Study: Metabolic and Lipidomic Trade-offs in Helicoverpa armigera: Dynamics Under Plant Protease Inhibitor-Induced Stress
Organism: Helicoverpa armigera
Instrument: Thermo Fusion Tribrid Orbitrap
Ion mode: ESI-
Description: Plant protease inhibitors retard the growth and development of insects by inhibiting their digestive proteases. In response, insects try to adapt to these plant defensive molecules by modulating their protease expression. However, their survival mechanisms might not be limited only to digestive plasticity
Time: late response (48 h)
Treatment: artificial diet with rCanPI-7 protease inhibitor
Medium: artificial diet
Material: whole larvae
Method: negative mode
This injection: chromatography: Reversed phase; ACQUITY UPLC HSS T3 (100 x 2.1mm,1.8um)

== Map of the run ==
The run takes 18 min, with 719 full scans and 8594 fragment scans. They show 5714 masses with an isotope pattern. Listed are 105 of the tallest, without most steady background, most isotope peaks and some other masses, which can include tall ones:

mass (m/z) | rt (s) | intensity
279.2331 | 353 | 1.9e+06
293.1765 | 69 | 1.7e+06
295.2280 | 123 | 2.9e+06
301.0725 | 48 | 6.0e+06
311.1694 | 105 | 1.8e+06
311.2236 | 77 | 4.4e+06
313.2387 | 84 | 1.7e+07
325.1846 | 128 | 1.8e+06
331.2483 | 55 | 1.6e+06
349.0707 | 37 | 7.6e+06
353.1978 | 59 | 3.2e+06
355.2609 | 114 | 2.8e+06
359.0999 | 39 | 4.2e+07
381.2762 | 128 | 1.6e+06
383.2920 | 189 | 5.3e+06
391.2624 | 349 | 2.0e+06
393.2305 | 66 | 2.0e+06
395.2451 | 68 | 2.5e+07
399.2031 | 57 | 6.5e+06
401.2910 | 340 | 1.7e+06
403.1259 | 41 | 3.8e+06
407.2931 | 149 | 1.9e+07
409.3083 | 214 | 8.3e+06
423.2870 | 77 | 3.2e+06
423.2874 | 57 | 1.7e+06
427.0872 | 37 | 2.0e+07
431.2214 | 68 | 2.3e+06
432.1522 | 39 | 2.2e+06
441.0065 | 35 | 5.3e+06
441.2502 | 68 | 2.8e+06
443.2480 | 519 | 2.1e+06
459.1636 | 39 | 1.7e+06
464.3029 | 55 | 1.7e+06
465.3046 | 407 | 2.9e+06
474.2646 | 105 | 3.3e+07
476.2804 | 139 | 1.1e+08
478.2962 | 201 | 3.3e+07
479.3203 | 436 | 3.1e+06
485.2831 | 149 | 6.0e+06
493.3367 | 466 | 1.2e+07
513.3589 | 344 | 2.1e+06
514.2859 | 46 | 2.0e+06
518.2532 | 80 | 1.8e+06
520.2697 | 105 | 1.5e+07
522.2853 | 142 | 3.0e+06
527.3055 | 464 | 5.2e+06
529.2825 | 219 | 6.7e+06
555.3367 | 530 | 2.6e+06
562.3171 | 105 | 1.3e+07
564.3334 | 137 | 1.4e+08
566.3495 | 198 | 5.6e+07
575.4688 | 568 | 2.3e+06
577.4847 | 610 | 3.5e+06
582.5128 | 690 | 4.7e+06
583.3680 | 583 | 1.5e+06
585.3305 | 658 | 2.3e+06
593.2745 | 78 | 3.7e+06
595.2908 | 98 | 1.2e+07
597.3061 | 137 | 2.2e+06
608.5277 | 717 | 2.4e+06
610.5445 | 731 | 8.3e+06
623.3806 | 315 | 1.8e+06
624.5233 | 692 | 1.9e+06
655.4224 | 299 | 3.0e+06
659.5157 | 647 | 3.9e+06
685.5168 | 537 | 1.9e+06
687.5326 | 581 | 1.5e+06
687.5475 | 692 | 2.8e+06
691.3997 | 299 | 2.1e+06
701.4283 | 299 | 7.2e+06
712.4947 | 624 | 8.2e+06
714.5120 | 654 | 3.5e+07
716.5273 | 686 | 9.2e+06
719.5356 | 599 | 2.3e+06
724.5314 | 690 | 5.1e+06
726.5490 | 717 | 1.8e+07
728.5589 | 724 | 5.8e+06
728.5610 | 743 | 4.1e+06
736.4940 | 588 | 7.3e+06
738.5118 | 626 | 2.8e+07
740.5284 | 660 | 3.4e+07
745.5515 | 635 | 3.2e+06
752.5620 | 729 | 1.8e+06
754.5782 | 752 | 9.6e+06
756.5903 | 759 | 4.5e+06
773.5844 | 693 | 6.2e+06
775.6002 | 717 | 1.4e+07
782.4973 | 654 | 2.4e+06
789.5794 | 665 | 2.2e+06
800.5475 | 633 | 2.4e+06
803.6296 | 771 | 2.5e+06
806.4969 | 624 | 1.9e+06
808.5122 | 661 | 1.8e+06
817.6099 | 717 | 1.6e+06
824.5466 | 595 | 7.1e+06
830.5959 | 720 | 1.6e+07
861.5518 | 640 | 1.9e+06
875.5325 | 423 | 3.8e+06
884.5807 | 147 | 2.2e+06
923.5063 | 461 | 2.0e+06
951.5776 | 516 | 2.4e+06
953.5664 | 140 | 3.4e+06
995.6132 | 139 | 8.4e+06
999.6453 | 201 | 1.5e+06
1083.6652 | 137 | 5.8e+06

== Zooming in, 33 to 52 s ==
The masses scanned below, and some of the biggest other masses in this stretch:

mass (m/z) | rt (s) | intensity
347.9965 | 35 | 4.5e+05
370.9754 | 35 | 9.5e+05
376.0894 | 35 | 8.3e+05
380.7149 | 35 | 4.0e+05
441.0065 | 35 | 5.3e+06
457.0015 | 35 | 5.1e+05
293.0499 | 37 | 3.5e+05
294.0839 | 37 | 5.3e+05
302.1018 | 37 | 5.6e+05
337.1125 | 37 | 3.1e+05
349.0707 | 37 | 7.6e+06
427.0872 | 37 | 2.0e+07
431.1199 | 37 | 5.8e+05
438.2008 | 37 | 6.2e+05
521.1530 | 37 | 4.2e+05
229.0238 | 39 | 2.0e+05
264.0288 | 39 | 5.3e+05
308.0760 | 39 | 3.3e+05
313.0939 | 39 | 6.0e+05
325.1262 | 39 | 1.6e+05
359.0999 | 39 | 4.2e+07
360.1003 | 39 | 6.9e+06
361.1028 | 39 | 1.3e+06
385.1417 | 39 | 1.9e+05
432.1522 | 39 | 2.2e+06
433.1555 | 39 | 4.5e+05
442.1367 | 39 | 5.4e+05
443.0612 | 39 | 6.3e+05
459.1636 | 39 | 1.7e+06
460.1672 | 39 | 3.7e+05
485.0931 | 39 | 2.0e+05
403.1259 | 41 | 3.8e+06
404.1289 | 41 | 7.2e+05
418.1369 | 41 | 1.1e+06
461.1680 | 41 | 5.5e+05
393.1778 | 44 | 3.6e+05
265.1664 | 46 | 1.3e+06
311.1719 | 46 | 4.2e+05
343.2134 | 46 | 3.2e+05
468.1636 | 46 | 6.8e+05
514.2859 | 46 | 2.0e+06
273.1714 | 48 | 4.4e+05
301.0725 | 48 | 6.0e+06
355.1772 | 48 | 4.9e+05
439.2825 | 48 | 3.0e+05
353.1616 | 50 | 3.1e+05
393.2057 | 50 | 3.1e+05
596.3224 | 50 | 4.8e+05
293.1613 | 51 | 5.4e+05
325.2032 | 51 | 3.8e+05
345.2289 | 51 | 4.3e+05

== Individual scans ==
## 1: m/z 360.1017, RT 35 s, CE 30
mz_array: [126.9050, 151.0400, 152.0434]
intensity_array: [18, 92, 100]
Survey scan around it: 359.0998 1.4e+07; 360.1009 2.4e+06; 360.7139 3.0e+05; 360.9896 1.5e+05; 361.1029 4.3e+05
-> Ion formula C15H19O10-; adduct and structure open. What was isolated is the M+1 isotope of that ion.

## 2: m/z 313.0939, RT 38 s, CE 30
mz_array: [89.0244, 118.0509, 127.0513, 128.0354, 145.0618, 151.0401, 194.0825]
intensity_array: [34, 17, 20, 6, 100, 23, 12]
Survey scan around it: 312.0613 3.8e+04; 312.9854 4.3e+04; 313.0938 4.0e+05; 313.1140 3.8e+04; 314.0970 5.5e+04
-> Ion formula C14H17O8-; adduct and structure open. This ion alone may not settle the call. Some main peaks are unassigned, so the spectrum may be mixed.

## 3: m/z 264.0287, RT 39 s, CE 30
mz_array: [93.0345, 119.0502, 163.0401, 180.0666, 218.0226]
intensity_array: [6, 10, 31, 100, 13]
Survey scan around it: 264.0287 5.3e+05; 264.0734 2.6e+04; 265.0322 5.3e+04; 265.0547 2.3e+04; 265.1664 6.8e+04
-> Losses from the precursor: CH2O2 to 218.0226. Ranked ion formulas (unconfirmed): C9H11ClNO6- 0.45. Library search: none.

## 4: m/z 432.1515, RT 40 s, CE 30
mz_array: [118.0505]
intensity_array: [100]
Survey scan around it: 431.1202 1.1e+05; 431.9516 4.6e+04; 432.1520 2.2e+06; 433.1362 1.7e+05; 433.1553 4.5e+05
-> Ion formula probably C18H26NO11-. Estimated probability 0.67.
Annotated peaks: 118.0505: C4H8NO3-

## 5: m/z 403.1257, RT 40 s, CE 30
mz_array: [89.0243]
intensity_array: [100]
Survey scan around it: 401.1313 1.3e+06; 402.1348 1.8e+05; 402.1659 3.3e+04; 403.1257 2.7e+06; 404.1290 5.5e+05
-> Ion formula C17H23O11-; adduct and structure open. This scan alone may not settle the call. Estimated probability 0.91.
Annotated peaks: 89.0243: C3H5O3-

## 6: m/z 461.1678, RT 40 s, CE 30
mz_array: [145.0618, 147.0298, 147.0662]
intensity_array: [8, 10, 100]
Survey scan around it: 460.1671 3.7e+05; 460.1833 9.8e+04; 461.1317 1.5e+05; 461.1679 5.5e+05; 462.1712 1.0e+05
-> Tentatively CCC(C)(O)C(O)C(=O)OCc1ccc(OC2OC(CO)C(O)C(O)C2O)cc1 or a related isomer (C19H28O10, [M+HCOO]-). Estimated probability 0.53.
Annotated peaks: 147.0662: C6H11O4-; 147.0298: C5H7O5-
Candidates for C19H28O10 [M+HCOO]-, with the chance of each: CCC(C)(O)C(O)C(=O)OCc1ccc(OC2OC(CO)C(O)C(O)C2O)cc1 (0.19); none of these (0.81)

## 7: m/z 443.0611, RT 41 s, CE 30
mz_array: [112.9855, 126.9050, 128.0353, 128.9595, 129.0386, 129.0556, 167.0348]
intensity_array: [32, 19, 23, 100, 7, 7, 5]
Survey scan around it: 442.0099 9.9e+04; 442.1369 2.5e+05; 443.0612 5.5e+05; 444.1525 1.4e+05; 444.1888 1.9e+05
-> Ranked ion formulas (unconfirmed): C17H19N2O8S2- 0.18. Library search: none.

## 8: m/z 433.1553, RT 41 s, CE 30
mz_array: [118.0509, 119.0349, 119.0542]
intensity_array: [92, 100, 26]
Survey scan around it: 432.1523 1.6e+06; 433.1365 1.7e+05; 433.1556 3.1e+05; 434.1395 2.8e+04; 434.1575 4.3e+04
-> Ranked ion formulas (unconfirmed): C20H25N4O5S- 0.18. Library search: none.

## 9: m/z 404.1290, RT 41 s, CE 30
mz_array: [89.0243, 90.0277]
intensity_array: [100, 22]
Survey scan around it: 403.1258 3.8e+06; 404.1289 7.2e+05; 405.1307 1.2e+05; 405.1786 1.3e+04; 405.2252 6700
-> Ion formula probably C17H23O11-. What was isolated is the M+1 isotope of that ion. Estimated probability 0.88.

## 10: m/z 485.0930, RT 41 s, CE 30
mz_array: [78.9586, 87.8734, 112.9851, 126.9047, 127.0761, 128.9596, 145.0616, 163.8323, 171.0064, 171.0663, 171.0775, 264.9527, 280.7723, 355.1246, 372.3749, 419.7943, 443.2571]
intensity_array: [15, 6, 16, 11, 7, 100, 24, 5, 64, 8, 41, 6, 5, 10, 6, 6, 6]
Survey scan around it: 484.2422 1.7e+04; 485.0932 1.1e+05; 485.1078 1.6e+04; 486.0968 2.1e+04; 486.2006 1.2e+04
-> Formula: undetermined. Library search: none.

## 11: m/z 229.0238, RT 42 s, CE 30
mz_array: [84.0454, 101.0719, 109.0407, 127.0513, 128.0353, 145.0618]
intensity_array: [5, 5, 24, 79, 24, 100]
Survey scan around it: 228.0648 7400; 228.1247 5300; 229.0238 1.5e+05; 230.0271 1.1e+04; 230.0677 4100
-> Formula: undetermined. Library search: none.

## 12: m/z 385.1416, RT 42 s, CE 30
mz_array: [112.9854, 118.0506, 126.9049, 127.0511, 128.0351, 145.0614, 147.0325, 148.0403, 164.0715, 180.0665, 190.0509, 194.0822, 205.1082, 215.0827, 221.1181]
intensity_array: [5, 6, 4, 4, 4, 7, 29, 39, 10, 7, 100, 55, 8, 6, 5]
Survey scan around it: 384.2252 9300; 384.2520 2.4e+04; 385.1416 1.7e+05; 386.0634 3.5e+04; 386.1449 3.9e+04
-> Ion formula probably C20H21N2O6-. Estimated probability 0.81.
Annotated peaks: 221.1181: C13H17O3-; 215.0827: C12H11N2O2-; 194.0822: C10H12NO3-; 190.0509: C10H8NO3-; 180.0665: C9H10NO3-; 164.0715: C9H10NO2-; 148.0403: C8H6NO2-; 147.0325: C8H5NO2-•; 145.0614: C5H9N2O3-; 128.0351: C5H6NO3-; 127.0511: C5H7N2O2-; 118.0506: C4H8NO3-

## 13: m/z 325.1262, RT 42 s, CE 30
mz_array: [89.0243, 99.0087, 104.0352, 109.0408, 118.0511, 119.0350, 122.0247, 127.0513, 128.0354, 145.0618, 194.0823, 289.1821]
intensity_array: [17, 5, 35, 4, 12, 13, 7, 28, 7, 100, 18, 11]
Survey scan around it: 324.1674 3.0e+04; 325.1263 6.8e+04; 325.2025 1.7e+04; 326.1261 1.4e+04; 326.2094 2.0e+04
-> Losses from the precursor: C6H12O6 to 145.0618. Ranked ion formulas (unconfirmed): C11H21N2O9- 0.34; C12H25N2O4S2- 0.09. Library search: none.

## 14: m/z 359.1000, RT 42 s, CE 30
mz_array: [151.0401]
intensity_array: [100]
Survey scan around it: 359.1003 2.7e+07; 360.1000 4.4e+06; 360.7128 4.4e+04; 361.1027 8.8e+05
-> Comes out with scan 2, and the two masses fit one molecule, C14H18O8, as [M-H]- there and [M+HCOO]- here. Tentatively COC(=O)c1ccc(OC2OC(CO)C(O)C(O)C2O)cc1 or a related isomer (C14H18O8, [M+HCOO]-). Estimated probability 0.51. Likely class: Organooxygen compounds.
Annotated peaks: 151.0401: C8H7O3-

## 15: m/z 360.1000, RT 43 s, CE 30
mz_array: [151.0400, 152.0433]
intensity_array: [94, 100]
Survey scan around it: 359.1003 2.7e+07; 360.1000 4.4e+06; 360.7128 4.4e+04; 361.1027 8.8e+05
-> Ion formula C15H19O10-; adduct and structure open. What was isolated is the M+1 isotope of that ion.

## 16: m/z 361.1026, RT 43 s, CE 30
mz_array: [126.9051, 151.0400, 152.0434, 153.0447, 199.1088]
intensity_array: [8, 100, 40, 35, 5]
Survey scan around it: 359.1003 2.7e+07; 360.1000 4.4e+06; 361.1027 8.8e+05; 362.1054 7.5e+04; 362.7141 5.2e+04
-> Ranked ion formulas (unconfirmed): C15H16F3N2O5- 0.10. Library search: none.

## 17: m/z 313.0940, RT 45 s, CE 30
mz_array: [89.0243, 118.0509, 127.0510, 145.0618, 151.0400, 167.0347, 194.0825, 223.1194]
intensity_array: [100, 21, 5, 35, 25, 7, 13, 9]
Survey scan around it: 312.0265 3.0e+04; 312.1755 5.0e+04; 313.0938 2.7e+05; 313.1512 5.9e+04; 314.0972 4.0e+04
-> Comes out with scan 14, and together they fit one molecule, C14H18O8, as [M+HCOO]- there and [M-H]- here. The ion is then C14H17O8-.
Annotated peaks: 167.0347: C8H7O4-; 151.0400: C8H7O3-; 89.0243: C3H5O3-

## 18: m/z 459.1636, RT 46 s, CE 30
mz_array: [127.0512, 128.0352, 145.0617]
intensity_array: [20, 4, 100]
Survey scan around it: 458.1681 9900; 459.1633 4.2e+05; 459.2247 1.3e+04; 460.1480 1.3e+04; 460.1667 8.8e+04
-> Ranked ion formulas (unconfirmed): C19H27N2O11- 0.53; C20H31N2O6S2- 0.09. If right, neutral C19H28N2O11, [M-H]-. If C19H27N2O11-: peaks explained: 145.0617 C5H9N2O3-, 128.0352 C5H6NO3-, 127.0512 C5H7N2O2-. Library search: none.

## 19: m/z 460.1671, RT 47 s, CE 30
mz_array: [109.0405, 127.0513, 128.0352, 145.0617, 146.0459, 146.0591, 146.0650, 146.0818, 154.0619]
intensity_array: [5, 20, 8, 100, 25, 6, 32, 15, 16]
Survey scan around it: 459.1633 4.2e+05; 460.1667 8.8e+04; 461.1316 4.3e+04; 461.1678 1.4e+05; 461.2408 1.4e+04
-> Formula: undetermined. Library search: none.

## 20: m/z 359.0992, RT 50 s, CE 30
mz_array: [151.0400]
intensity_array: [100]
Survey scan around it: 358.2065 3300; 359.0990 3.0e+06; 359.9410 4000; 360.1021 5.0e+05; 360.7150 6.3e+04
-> Elutes with scan 2, and the two masses fit one molecule, C14H18O8, as [M-H]- there and [M+HCOO]- here. Tentatively COC(=O)c1ccc(OC2OC(CO)C(O)C(O)C2O)cc1 or a related isomer (C14H18O8, [M+HCOO]-). Estimated probability 0.51. Likely class: Organooxygen compounds.
Annotated peaks: 151.0400: C8H7O3-

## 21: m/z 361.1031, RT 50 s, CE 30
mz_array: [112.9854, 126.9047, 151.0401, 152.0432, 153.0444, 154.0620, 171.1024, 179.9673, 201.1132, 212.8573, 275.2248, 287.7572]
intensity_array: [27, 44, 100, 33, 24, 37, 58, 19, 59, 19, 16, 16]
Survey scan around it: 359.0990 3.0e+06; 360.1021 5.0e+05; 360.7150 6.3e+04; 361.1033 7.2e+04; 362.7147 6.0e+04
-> Ion formula probably C15H19O10-. What was isolated is the M+2 isotope of that ion. The spectrum may be mixed.

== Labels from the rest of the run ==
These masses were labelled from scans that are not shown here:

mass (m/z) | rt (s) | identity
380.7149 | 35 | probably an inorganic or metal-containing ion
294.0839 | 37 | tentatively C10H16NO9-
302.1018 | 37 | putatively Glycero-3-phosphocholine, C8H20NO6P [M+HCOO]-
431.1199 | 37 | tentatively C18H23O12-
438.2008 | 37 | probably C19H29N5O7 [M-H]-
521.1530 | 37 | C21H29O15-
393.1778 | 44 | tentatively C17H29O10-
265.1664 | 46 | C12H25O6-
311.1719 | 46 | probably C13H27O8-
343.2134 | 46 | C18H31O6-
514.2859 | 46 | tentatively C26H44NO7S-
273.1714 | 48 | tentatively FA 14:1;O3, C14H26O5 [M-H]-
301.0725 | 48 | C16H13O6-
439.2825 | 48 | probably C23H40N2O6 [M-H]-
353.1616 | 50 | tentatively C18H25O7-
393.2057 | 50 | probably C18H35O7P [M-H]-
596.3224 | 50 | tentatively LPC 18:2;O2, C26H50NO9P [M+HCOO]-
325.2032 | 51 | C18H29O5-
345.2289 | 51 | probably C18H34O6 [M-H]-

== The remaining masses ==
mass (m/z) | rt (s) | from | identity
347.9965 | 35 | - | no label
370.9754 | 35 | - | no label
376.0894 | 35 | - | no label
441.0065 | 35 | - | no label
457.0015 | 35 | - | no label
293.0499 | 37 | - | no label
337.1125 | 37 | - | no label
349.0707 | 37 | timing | probably [M+Cl]- of the molecule that gives 359.0999 (tentatively COC(=O)c1ccc(OC2OC(CO)C(O)C(O)C2O)cc1 or an isomer)
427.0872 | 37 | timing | probably [M+HCOO+HCOONa]- of the molecule that gives 359.0999 (tentatively COC(=O)c1ccc(OC2OC(CO)C(O)C(O)C2O)cc1 or an isomer)
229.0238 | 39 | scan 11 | no label
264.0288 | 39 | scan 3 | no label
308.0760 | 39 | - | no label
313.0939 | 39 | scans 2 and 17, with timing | probably [M-H]- of the molecule that gives 359.0999 (tentatively COC(=O)c1ccc(OC2OC(CO)C(O)C(O)C2O)cc1 or an isomer)
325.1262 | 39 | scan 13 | no label
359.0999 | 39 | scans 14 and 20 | tentatively COC(=O)c1ccc(OC2OC(CO)C(O)C(O)C2O)cc1 or an isomer, C14H18O8 [M+HCOO]-
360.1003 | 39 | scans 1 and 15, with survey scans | probably an isotope peak of 359.0999
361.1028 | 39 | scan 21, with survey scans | probably an isotope peak of 359.0999
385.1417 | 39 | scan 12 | tentatively C20H21N2O6-
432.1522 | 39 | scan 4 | tentatively C18H26NO11-
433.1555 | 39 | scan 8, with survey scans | probably an isotope peak of 432.1522
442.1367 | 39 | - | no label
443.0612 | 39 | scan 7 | no label
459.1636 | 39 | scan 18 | no label
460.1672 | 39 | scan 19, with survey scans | probably an isotope peak of 459.1636
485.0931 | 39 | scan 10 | no label
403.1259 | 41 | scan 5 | probably C17H23O11-
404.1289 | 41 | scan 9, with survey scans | probably an isotope peak of 403.1259
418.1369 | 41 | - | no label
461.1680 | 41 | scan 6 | tentatively CCC(C)(O)C(O)C(=O)OCc1ccc(OC2OC(CO)C(O)C(O)C2O)cc1 or an isomer, C19H28O10 [M+HCOO]-
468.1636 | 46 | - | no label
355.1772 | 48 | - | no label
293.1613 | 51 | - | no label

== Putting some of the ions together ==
- At 39 s, 4 masses probably come from one molecule, tentatively COC(=O)c1ccc(OC2OC(CO)C(O)C(O)C2O)cc1 or an isomer (C14H18O8): 359.0999 [M+HCOO]-, 313.0939 [M-H]-, 349.0707 [M+Cl]- and 427.0872 [M+HCOO+HCOONa]-.